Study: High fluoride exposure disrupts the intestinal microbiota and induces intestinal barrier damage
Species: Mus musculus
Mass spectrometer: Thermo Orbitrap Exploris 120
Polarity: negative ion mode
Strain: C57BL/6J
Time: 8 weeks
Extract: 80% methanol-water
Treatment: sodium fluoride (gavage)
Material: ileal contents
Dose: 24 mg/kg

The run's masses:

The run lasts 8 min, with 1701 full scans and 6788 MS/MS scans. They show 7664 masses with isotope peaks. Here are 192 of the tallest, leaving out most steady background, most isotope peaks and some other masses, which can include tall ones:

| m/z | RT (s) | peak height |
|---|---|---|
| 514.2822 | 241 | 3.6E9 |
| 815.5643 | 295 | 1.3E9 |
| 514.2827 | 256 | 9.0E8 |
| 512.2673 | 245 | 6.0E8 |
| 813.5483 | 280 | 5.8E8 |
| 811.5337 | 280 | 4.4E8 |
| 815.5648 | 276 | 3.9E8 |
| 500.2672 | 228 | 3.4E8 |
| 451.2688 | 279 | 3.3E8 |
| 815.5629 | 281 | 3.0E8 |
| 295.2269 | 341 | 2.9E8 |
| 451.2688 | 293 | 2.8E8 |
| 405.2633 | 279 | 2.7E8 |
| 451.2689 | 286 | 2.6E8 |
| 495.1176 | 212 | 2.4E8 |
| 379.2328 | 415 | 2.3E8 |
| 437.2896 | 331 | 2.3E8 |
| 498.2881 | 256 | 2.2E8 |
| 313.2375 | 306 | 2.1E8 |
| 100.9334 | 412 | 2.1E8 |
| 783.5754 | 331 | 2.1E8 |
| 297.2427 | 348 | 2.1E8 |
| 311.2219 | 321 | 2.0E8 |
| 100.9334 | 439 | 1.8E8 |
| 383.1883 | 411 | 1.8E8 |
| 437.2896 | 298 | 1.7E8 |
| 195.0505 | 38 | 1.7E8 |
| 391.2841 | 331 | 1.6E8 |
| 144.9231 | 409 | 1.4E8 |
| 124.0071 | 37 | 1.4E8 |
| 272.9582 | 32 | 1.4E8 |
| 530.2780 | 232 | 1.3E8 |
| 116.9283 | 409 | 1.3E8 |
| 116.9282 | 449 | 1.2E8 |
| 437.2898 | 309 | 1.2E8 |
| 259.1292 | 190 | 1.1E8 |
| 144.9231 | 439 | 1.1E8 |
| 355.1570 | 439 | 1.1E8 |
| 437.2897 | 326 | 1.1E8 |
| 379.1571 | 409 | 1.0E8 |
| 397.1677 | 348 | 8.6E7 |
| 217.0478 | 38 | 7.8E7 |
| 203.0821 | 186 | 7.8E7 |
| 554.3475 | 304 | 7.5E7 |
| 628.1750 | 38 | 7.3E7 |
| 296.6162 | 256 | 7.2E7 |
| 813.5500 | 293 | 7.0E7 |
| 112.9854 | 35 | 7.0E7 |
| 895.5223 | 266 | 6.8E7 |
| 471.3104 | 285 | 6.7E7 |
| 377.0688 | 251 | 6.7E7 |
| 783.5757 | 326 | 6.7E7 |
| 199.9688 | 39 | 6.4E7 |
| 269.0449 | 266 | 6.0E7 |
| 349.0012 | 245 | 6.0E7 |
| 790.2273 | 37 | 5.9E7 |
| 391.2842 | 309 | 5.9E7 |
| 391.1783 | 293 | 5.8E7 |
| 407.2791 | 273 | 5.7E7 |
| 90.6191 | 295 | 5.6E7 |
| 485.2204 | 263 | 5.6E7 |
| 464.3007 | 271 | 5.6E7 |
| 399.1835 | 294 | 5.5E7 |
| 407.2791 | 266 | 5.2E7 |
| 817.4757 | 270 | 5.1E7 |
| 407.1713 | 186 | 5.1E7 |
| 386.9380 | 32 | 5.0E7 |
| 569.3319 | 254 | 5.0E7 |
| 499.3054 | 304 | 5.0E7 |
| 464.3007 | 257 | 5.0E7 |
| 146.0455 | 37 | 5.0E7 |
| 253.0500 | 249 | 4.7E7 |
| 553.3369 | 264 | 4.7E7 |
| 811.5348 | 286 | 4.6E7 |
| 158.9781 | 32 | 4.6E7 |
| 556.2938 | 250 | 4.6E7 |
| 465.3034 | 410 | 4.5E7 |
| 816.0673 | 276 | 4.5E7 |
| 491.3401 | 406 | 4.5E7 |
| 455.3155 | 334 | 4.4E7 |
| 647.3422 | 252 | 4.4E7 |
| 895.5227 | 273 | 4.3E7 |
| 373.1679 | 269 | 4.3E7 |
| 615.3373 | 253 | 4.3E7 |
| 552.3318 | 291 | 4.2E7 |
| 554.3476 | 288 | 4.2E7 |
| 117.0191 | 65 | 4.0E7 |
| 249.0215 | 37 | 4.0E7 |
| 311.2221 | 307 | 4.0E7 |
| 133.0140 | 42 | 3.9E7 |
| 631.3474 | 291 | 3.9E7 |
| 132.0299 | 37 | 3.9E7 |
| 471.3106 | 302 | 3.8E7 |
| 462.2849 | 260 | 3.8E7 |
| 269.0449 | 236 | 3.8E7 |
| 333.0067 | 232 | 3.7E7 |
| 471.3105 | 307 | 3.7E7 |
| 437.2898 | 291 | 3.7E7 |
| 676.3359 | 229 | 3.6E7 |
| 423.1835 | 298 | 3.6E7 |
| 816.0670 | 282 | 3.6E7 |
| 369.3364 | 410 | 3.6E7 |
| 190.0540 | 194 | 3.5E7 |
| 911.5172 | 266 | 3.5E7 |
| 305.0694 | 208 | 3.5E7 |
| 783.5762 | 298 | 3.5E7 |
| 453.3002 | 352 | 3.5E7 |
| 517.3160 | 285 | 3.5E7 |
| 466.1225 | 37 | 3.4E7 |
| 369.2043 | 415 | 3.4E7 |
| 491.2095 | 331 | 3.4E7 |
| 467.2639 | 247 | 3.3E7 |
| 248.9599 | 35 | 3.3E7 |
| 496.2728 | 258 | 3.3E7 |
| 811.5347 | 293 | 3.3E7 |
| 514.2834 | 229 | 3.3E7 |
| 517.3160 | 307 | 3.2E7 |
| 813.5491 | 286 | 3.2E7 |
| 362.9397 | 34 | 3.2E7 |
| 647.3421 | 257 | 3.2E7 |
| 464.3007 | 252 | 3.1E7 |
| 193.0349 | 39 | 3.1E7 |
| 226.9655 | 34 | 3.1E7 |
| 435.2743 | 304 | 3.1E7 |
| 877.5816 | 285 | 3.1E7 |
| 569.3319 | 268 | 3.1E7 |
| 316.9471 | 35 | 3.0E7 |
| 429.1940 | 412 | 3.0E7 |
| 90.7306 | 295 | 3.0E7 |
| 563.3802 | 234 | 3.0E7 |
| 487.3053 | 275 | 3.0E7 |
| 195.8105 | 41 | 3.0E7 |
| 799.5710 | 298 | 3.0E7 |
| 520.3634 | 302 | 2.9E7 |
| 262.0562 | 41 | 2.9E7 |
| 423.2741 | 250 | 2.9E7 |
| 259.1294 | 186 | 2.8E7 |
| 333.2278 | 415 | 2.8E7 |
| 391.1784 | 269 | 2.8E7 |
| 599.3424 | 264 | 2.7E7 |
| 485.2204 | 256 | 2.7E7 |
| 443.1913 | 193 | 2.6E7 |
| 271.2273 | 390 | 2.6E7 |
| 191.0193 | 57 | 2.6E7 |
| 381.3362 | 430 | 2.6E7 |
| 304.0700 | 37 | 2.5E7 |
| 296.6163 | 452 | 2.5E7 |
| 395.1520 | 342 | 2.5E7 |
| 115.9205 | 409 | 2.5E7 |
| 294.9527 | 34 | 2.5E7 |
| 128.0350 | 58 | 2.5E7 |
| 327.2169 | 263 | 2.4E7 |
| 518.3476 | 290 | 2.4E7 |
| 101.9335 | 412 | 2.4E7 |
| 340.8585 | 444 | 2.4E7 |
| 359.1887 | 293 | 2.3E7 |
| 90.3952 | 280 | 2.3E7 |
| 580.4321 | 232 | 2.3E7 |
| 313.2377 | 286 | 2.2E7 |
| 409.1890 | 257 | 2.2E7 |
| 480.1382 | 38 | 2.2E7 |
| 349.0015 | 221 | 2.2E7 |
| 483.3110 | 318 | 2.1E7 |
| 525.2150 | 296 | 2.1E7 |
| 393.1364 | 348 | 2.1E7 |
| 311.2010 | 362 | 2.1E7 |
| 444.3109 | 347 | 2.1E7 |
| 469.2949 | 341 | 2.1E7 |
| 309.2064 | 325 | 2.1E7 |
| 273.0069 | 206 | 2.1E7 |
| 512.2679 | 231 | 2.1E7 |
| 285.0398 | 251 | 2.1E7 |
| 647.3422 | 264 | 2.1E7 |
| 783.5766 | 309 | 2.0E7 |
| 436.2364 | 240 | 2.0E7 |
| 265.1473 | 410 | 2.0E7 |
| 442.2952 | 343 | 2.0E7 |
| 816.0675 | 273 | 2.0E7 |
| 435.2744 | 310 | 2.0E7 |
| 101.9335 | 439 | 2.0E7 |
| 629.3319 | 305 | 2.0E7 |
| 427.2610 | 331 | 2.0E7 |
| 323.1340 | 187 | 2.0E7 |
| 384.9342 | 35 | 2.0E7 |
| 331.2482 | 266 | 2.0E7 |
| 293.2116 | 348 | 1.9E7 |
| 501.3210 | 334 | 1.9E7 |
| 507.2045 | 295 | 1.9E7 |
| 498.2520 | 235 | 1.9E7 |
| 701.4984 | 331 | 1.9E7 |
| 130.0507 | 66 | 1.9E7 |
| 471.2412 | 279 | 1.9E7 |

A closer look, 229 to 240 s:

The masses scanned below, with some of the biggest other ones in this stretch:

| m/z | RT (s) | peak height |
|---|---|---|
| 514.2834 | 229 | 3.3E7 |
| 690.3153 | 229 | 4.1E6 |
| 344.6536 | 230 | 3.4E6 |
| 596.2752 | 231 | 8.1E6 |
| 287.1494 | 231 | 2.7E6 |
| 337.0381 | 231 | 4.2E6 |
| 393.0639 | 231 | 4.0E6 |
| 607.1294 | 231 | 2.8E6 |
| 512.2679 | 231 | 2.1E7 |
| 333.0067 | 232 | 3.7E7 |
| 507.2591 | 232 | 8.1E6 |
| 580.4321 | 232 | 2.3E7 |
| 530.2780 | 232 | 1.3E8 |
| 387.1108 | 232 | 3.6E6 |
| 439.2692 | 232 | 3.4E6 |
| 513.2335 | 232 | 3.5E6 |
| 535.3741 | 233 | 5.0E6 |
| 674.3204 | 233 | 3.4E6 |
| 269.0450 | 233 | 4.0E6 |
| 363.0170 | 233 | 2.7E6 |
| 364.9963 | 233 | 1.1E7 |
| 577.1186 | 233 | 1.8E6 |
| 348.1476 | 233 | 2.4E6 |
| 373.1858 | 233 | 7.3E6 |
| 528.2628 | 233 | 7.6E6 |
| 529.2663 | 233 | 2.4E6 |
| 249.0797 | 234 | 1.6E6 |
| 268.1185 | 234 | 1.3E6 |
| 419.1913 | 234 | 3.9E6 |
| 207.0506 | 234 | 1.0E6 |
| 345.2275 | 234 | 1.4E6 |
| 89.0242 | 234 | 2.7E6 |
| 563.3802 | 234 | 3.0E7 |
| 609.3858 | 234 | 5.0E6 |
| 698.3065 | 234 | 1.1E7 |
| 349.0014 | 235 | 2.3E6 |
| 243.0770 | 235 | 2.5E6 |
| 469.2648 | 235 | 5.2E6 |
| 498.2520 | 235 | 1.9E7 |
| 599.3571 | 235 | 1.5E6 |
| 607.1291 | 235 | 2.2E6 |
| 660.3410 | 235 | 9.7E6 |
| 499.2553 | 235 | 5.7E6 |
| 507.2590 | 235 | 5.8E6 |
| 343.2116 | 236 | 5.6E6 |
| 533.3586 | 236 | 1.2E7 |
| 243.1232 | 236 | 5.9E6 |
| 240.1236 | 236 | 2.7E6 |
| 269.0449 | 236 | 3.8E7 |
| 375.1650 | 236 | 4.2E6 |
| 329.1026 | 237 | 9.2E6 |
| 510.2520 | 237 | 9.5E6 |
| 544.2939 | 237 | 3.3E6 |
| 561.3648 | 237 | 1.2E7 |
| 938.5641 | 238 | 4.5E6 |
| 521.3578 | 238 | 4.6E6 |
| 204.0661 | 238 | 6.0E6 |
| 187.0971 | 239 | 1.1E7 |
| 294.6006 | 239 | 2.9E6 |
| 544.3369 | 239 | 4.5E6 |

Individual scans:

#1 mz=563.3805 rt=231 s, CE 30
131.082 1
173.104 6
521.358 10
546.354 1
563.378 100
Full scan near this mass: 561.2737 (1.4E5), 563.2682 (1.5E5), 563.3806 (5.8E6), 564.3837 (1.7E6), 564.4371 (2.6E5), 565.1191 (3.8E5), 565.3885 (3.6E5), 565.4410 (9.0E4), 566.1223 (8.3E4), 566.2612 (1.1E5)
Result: [M-H]- of C30H52N4O6; probably Arg-CA, CC(CCC(=O)NC(CCCNC(=N)N)C(=O)O)C1CCC2C3C(O)CC4CC(O)CCC4(C)C3CC(O)C12C or a near isomer. Confidence 0.88. Likely class: Steroids and steroid derivatives.
Annotated peaks: 563.378 precursor; 546.354 C30H48N3O6- loss of NH3; 521.358 C29H49N2O6- loss of CH2N2; 173.104 C6H13N4O2-; 131.082 C5H11N2O2-

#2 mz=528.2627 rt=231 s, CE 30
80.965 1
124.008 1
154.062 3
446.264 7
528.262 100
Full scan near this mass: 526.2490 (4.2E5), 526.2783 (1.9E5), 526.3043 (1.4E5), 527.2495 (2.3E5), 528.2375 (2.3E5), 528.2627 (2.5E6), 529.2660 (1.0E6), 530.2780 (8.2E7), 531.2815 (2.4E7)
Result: Tentative composition C26H42NO8S-. A better scan would help confirm this.

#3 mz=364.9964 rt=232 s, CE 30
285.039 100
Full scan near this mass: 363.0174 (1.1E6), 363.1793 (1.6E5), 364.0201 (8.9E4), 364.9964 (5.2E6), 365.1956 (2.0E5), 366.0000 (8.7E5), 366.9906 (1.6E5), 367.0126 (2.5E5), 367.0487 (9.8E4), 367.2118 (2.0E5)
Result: The ion is C15H9O9S-. This ion alone may not settle the call. Confidence 0.95.
Annotated peaks: 285.039 C15H9O6- loss of SO3

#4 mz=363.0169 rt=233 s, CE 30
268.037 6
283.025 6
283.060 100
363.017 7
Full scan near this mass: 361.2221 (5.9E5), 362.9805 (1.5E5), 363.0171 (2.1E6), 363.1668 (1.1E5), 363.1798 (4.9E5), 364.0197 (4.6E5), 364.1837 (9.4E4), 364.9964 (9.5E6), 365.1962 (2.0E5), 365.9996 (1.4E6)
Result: Likely formula C16H12O8S ([M-H]-, ion C16H11O8S-). Confidence 0.96.
Annotated peaks: 363.017 precursor; 283.060 C16H11O5- loss of SO3

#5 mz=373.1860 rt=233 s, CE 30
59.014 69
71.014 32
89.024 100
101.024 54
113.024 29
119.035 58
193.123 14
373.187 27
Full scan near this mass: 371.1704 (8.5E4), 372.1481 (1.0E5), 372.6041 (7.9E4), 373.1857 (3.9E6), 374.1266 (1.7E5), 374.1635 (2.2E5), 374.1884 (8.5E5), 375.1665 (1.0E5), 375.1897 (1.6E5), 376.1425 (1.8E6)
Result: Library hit: 2-[2-[(Z)-pent-2-enyl]-3-[3,4,5-trihydroxy-6-(hydroxymethyl)oxan-2-yl]oxycyclopentyl]acetic acid; C18H30O8; [M-H]-; CCC=CCC1C(CC(=O)O)CCC1OC1OC(CO)C(O)C(O)C1O. No standard was run, so an isomer is possible. Class: Lipids and lipid-like molecules / Fatty Acyls.
Annotated peaks: 373.187 precursor; 193.123 C12H17O2-; 119.035 C4H7O4-; 113.024 C5H5O3-; 101.024 C4H5O3-; 89.024 C3H5O3-; 71.014 C3H3O2-; 59.014 C2H3O2-

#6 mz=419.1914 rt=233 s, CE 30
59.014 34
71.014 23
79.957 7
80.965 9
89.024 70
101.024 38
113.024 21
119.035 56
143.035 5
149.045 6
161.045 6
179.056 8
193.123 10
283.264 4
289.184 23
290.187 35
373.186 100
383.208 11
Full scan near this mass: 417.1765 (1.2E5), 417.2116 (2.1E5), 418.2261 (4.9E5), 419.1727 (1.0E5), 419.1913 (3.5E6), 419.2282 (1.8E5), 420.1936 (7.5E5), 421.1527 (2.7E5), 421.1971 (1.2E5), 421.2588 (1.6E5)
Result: Appears at about the same time as scan 5, and the two masses fit one molecule, C18H30O8, as [M-H]- there and [M+HCOO]- here. So this ion is probably C19H31O10-.
Annotated peaks: 373.186 C18H29O8- loss of CH2O2; 193.123 C12H17O2-; 179.056 C6H11O6-; 161.045 C6H9O5-; 149.045 C5H9O5-; 143.035 C6H7O4-; 119.035 C4H7O4-; 113.024 C5H5O3-; 101.024 C4H5O3-; 89.024 C3H5O3-; 71.014 C3H3O2-; 59.014 C2H3O2-

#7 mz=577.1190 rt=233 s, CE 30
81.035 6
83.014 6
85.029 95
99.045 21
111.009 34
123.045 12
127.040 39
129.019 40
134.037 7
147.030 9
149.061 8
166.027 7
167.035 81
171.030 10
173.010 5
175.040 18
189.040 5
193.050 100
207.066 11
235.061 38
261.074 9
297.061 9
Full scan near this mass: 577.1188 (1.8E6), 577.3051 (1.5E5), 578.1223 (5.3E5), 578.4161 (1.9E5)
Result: Likely formula C26H26O15 ([M-H]-, ion C26H25O15-). Confidence 0.99.
Annotated peaks: 297.061 C13H13O8-; 235.061 C12H11O5-; 207.066 C11H11O4-; 193.050 C10H9O4-; 189.040 C7H9O6-; 175.040 C10H7O3-; 173.010 C6H5O6-; 171.030 C7H7O5-; 167.035 C8H7O4-; 149.061 C9H9O2-; 147.030 C5H7O5-; 129.019 C5H5O4-; 127.040 C6H7O3-; 123.045 C7H7O2-; 111.009 C5H3O3-; 99.045 C5H7O2-; 85.029 C4H5O2-; 83.014 C4H3O2-; 81.035 C5H5O-

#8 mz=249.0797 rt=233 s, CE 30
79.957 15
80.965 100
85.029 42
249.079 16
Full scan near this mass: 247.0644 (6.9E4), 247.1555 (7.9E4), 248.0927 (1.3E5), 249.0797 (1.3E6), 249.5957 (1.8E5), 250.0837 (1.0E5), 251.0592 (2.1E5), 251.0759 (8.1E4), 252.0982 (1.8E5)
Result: Likely formula C10H18O5S ([M-H]-, ion C10H17O5S-). Confidence 0.99.
Annotated peaks: 249.079 precursor; 85.029 C4H5O2-; 80.965 HO3S-

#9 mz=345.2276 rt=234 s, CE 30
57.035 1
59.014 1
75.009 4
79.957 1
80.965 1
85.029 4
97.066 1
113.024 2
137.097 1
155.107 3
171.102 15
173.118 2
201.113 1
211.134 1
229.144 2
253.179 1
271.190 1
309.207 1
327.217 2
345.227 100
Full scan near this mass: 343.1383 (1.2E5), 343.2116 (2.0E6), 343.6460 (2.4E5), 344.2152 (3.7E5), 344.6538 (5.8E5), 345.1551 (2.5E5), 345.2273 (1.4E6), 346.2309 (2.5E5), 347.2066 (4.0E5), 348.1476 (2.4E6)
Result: The ion is C18H33O6-. Confidence 1.00. Likely class: Fatty Acyls.
Annotated peaks: 345.227 precursor; 327.217 C18H31O5- loss of H2O; 309.207 C18H29O4- loss of 2 H2O; 271.190 C15H27O4- loss of C3H6O2; 229.144 C12H21O4-; 211.134 C12H19O3-; 201.113 C10H17O4-; 173.118 C9H17O3-; 171.102 C9H15O3-; 155.107 C9H15O2-; 137.097 C9H13O-; 113.024 C5H5O3-; 97.066 C6H9O-; 85.029 C4H5O2-; 75.009 C2H3O3-; 59.014 C2H3O2-; 57.035 C3H5O-

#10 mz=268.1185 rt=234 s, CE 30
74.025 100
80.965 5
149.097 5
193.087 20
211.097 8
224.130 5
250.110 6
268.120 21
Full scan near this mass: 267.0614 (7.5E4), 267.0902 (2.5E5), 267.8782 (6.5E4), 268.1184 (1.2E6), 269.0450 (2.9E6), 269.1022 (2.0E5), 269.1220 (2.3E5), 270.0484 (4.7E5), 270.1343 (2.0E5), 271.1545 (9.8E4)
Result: Likely formula C13H19NO5 ([M-H]-, ion C13H18NO5-). Confidence 0.97. Likely class: Carboxylic acids and derivatives.
Annotated peaks: 268.120 precursor; 224.130 C12H18NO3- loss of CO2; 211.097 C11H15O4- loss of C2H3NO; 193.087 C11H13O3- loss of C2H5NO2; 149.097 C10H13O-; 74.025 C2H4NO2-

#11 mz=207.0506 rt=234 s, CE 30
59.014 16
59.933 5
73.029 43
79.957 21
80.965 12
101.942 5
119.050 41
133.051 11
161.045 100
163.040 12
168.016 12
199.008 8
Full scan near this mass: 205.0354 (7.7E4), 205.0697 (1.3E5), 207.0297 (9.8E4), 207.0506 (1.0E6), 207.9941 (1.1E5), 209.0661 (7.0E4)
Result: The ion is C7H11O7-. Confidence 1.00.
Annotated peaks: 161.045 C6H9O5- loss of CH2O2; 133.051 C5H9O4- loss of C2H2O3; 73.029 C3H5O2-; 59.014 C2H3O2-

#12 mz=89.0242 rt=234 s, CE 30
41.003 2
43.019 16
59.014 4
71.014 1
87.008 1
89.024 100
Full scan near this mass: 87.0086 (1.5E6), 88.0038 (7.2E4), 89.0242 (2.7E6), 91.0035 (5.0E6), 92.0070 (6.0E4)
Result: The ion is C3H5O3-. Confidence 1.00.
Annotated peaks: 89.024 precursor; 71.014 C3H3O2- loss of H2O; 59.014 C2H3O2- loss of CH2O; 43.019 C2H3O- loss of CH2O2; 41.003 C2HO- loss of CH4O2

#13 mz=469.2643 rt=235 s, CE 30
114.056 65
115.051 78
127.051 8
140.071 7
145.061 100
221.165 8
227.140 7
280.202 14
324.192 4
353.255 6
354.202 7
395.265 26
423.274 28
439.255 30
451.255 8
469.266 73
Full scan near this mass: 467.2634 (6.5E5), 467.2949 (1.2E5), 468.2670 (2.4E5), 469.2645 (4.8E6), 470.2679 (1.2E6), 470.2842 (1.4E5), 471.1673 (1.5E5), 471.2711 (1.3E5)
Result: Likely formula C22H38N4O7 ([M-H]-, ion C22H37N4O7-). Confidence 0.99.
Annotated peaks: 469.266 precursor; 451.255 C22H35N4O6- loss of H2O; 439.255 C21H35N4O6- loss of CH2O; 395.265 C20H35N4O4- loss of C2H2O3; 354.202 C17H28N3O5-; 324.192 C16H26N3O4-; 280.202 C15H26N3O2-; 227.140 C11H19N2O3-; 221.165 C13H21N2O-; 145.061 C5H9N2O3-; 140.071 C7H10NO2-; 127.051 C5H7N2O2-; 115.051 C4H7N2O2-; 114.056 C5H8NO2-

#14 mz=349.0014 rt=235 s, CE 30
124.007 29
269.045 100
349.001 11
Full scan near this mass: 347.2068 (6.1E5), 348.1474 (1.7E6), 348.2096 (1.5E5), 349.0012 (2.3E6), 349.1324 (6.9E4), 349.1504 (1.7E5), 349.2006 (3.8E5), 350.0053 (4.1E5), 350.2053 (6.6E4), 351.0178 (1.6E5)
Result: Likely formula C15H10O8S ([M-H]-, ion C15H9O8S-). Confidence 0.92.
Annotated peaks: 349.001 precursor; 269.045 C15H9O5- loss of SO3

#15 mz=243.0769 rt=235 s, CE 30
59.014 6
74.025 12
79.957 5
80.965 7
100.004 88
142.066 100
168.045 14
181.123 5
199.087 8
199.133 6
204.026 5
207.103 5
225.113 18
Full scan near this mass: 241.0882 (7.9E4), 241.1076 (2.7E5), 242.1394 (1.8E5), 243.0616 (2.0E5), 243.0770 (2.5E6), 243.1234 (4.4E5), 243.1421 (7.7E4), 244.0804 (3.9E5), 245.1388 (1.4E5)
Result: The ion is C13H11N2O3-. Confidence 1.00.
Annotated peaks: 199.087 C12H11N2O- loss of CO2; 168.045 C11H6NO- loss of C2H5NO2; 142.066 C10H8N-; 100.004 C3H2NO3-; 74.025 C2H4NO2-; 59.014 C2H3O2-

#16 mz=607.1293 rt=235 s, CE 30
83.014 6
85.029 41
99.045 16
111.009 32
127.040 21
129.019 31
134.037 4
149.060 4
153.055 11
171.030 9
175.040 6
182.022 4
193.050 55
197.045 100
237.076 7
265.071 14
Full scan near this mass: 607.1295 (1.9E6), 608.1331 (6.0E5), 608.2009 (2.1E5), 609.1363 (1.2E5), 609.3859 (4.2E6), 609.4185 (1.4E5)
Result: Likely formula C27H28O16 ([M-H]-, ion C27H27O16-). Confidence 0.99.
Annotated peaks: 265.071 C13H13O6-; 237.076 C12H13O5-; 197.045 C9H9O5-; 193.050 C10H9O4-; 175.040 C10H7O3-; 171.030 C7H7O5-; 153.055 C8H9O3-; 149.060 C9H9O2-; 129.019 C5H5O4-; 127.040 C6H7O3-; 111.009 C5H3O3-; 99.045 C5H7O2-; 85.029 C4H5O2-; 83.014 C4H3O2-

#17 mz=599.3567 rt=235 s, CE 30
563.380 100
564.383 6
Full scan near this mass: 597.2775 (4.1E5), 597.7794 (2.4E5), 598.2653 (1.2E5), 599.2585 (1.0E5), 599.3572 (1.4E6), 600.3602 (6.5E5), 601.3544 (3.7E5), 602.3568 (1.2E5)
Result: Appears at about the same time as scan 1, and together they fit one molecule, C30H52N4O6, as [M-H]- there and [M+Cl]- here. The ion is then C30H52ClN4O6-.
Annotated peaks: 563.380 C30H51N4O6- loss of HCl

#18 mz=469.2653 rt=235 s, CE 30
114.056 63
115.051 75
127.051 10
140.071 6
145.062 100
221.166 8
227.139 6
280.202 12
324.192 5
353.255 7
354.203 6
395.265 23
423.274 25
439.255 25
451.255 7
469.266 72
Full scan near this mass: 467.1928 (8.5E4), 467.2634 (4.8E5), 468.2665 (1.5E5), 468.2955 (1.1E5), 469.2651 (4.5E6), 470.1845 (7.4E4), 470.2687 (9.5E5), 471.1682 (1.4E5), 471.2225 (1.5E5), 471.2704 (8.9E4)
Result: Likely formula C22H38N4O7 ([M-H]-, ion C22H37N4O7-). Confidence 0.99.
Annotated peaks: 469.266 precursor; 451.255 C22H35N4O6- loss of H2O; 439.255 C21H35N4O6- loss of CH2O; 395.265 C20H35N4O4- loss of C2H2O3; 354.203 C17H28N3O5-; 353.255 C18H33N4O3-; 324.192 C16H26N3O4-; 280.202 C15H26N3O2-; 227.139 C11H19N2O3-; 221.166 C13H21N2O-; 145.062 C5H9N2O3-; 140.071 C7H10NO2-; 127.051 C5H7N2O2-; 115.051 C4H7N2O2-; 114.056 C5H8NO2-

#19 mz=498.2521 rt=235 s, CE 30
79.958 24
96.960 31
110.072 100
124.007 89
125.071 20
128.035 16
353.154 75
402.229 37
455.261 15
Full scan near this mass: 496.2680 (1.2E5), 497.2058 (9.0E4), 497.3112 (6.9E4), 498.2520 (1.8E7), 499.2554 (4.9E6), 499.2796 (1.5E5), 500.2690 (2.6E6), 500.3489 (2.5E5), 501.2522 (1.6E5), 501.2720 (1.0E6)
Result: Small ions: 128.035 C5H6NO3-, 110.072 C5H8N3-. No formula scored well. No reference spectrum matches.

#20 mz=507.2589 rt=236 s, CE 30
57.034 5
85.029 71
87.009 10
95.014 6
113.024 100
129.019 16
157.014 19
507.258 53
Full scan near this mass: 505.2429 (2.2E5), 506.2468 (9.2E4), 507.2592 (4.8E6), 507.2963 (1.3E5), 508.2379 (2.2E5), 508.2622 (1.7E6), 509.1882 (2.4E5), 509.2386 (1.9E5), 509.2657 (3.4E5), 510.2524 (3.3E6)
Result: Likely formula C27H40O9 ([M-H]-, ion C27H39O9-). Confidence 0.84.
Annotated peaks: 507.258 precursor; 157.014 C6H5O5-; 129.019 C5H5O4-; 113.024 C5H5O3-; 95.014 C5H3O2-; 87.009 C3H3O3-; 85.029 C4H5O2-; 57.034 C3H5O-

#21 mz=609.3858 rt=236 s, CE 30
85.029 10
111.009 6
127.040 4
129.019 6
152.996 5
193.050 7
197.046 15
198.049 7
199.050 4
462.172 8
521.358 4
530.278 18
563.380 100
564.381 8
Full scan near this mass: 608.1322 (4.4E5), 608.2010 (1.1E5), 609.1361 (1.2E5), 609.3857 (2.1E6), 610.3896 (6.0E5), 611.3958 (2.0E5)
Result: Elutes with scan 1, and together they fit one molecule, C30H52N4O6, as [M-H]- there and [M+HCOO]- here. The ion is then C31H53N4O8-.
Annotated peaks: 563.380 C30H51N4O6- loss of CH2O2; 521.358 C29H49N2O6- loss of C2H4N2O2; 193.050 C10H9O4-; 129.019 C5H5O4-; 127.040 C6H7O3-; 111.009 C5H3O3-; 85.029 C4H5O2-

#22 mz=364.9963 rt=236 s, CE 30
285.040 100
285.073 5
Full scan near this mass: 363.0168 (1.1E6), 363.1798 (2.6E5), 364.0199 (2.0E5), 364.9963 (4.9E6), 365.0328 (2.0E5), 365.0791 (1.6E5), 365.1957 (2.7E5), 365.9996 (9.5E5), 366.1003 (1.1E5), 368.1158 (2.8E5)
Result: Likely formula C15H10O9S ([M-H]-, ion C15H9O9S-). Confidence 0.95.
Annotated peaks: 285.040 C15H9O6- loss of SO3
Possible structures for C15H10O9S [M-H]- (probability): Luteolin 7-sulfate, O=c1cc(-c2ccc(O)c(O)c2)oc2cc(OS(=O)(=O)O)cc(O)c12, p=13%; not listed, p=87%

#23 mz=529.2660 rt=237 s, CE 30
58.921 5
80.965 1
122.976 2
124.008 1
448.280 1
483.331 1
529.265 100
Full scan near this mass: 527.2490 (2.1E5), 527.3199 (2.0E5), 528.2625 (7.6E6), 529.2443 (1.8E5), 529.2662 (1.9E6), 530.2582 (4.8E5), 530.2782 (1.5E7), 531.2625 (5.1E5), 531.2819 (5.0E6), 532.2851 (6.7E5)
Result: Tentative composition C26H42NO8S-. The selected precursor is its M+1 isotope peak.

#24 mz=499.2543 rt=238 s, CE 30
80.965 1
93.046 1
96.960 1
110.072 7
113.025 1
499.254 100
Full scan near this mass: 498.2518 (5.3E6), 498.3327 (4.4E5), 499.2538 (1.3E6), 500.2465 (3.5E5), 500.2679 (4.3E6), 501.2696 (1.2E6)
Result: Small ions: 110.072 C5H8N3-, 93.046 C5H5N2-. No formula scored well. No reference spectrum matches.

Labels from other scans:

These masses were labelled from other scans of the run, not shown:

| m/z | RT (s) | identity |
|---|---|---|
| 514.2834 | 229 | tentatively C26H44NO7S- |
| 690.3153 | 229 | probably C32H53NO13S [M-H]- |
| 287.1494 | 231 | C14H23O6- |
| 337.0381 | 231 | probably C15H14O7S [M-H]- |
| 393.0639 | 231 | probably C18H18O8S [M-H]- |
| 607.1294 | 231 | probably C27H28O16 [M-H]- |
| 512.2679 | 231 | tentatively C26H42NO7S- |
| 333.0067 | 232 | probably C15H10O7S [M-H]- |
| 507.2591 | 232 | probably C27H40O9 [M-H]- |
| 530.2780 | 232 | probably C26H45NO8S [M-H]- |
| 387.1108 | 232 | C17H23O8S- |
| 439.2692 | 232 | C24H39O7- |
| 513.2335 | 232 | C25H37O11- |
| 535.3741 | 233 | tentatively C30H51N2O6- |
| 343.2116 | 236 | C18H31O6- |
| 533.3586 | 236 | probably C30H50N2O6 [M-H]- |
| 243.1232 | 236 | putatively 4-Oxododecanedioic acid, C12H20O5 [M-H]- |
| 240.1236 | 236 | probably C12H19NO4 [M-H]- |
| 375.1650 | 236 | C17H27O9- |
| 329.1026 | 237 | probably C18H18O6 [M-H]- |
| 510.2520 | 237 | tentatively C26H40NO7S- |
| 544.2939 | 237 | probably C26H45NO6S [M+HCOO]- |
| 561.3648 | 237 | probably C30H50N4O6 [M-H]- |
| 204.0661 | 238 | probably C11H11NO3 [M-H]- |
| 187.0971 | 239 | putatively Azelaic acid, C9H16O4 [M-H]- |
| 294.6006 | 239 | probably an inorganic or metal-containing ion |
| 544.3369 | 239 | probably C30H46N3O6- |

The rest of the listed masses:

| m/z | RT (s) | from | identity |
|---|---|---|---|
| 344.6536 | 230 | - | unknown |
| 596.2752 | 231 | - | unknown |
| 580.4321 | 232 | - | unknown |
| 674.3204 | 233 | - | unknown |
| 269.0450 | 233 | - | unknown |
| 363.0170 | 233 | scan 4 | probably C16H12O8S [M-H]- |
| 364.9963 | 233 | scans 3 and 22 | probably C15H10O9S [M-H]- |
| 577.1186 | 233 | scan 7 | probably C26H26O15 [M-H]- |
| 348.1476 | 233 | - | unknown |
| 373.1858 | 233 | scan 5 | putatively 2-[2-[(Z)-pent-2-enyl]-3-[3,4,5-trihydroxy-6-(hydroxymethyl)oxan-2-yl]oxycyclopentyl]acetic acid or an isomer, C18H30O8 [M-H]- |
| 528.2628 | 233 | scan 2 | tentatively C26H42NO8S- |
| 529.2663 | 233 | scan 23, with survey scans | probably an isotope peak of 528.2628 |
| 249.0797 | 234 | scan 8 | probably C10H18O5S [M-H]- |
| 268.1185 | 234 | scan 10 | probably C13H19NO5 [M-H]- |
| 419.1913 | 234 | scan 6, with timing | probably [M+HCOO]- of the molecule that gives 373.1858 (C18H30O8) |
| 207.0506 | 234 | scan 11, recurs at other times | C7H11O7- (perhaps background, or a peak's tail) |
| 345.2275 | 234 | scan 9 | C18H33O6- |
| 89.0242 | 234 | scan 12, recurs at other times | C3H5O3- (perhaps background, or a peak's tail) |
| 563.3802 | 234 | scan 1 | likely Arg-CA or an isomer, C30H52N4O6 [M-H]- |
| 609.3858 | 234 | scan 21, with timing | probably [M+HCOO]- of the molecule that gives 563.3802 (likely Arg-CA or an isomer) |
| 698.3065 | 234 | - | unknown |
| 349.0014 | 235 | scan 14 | probably C15H10O8S [M-H]- |
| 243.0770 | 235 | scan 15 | C13H11N2O3- |
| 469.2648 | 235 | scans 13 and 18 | probably C22H38N4O7 [M-H]- |
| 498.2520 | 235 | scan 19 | unknown |
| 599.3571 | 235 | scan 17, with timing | probably [M+Cl]- of the molecule that gives 563.3802 (likely Arg-CA or an isomer) |
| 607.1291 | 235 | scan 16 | probably C27H28O16 [M-H]- |
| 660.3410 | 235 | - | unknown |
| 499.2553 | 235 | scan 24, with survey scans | probably an isotope peak of 498.2520 |
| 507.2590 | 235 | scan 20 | probably C27H40O9 [M-H]- |
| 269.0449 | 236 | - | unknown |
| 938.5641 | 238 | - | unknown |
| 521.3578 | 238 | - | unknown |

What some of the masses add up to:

- At 233 s, 2 masses probably come from one molecule, putatively 2-[2-[(Z)-pent-2-enyl]-3-[3,4,5-trihydroxy-6-(hydroxymethyl)oxan-2-yl]oxycyclopentyl]acetic acid or an isomer (C18H30O8): 373.1858 [M-H]- and 419.1913 [M+HCOO]-.
- At 234 s, 3 masses probably come from one molecule, likely Arg-CA or an isomer (C30H52N4O6): 563.3802 [M-H]-, 609.3858 [M+HCOO]- and 599.3571 [M+Cl]-.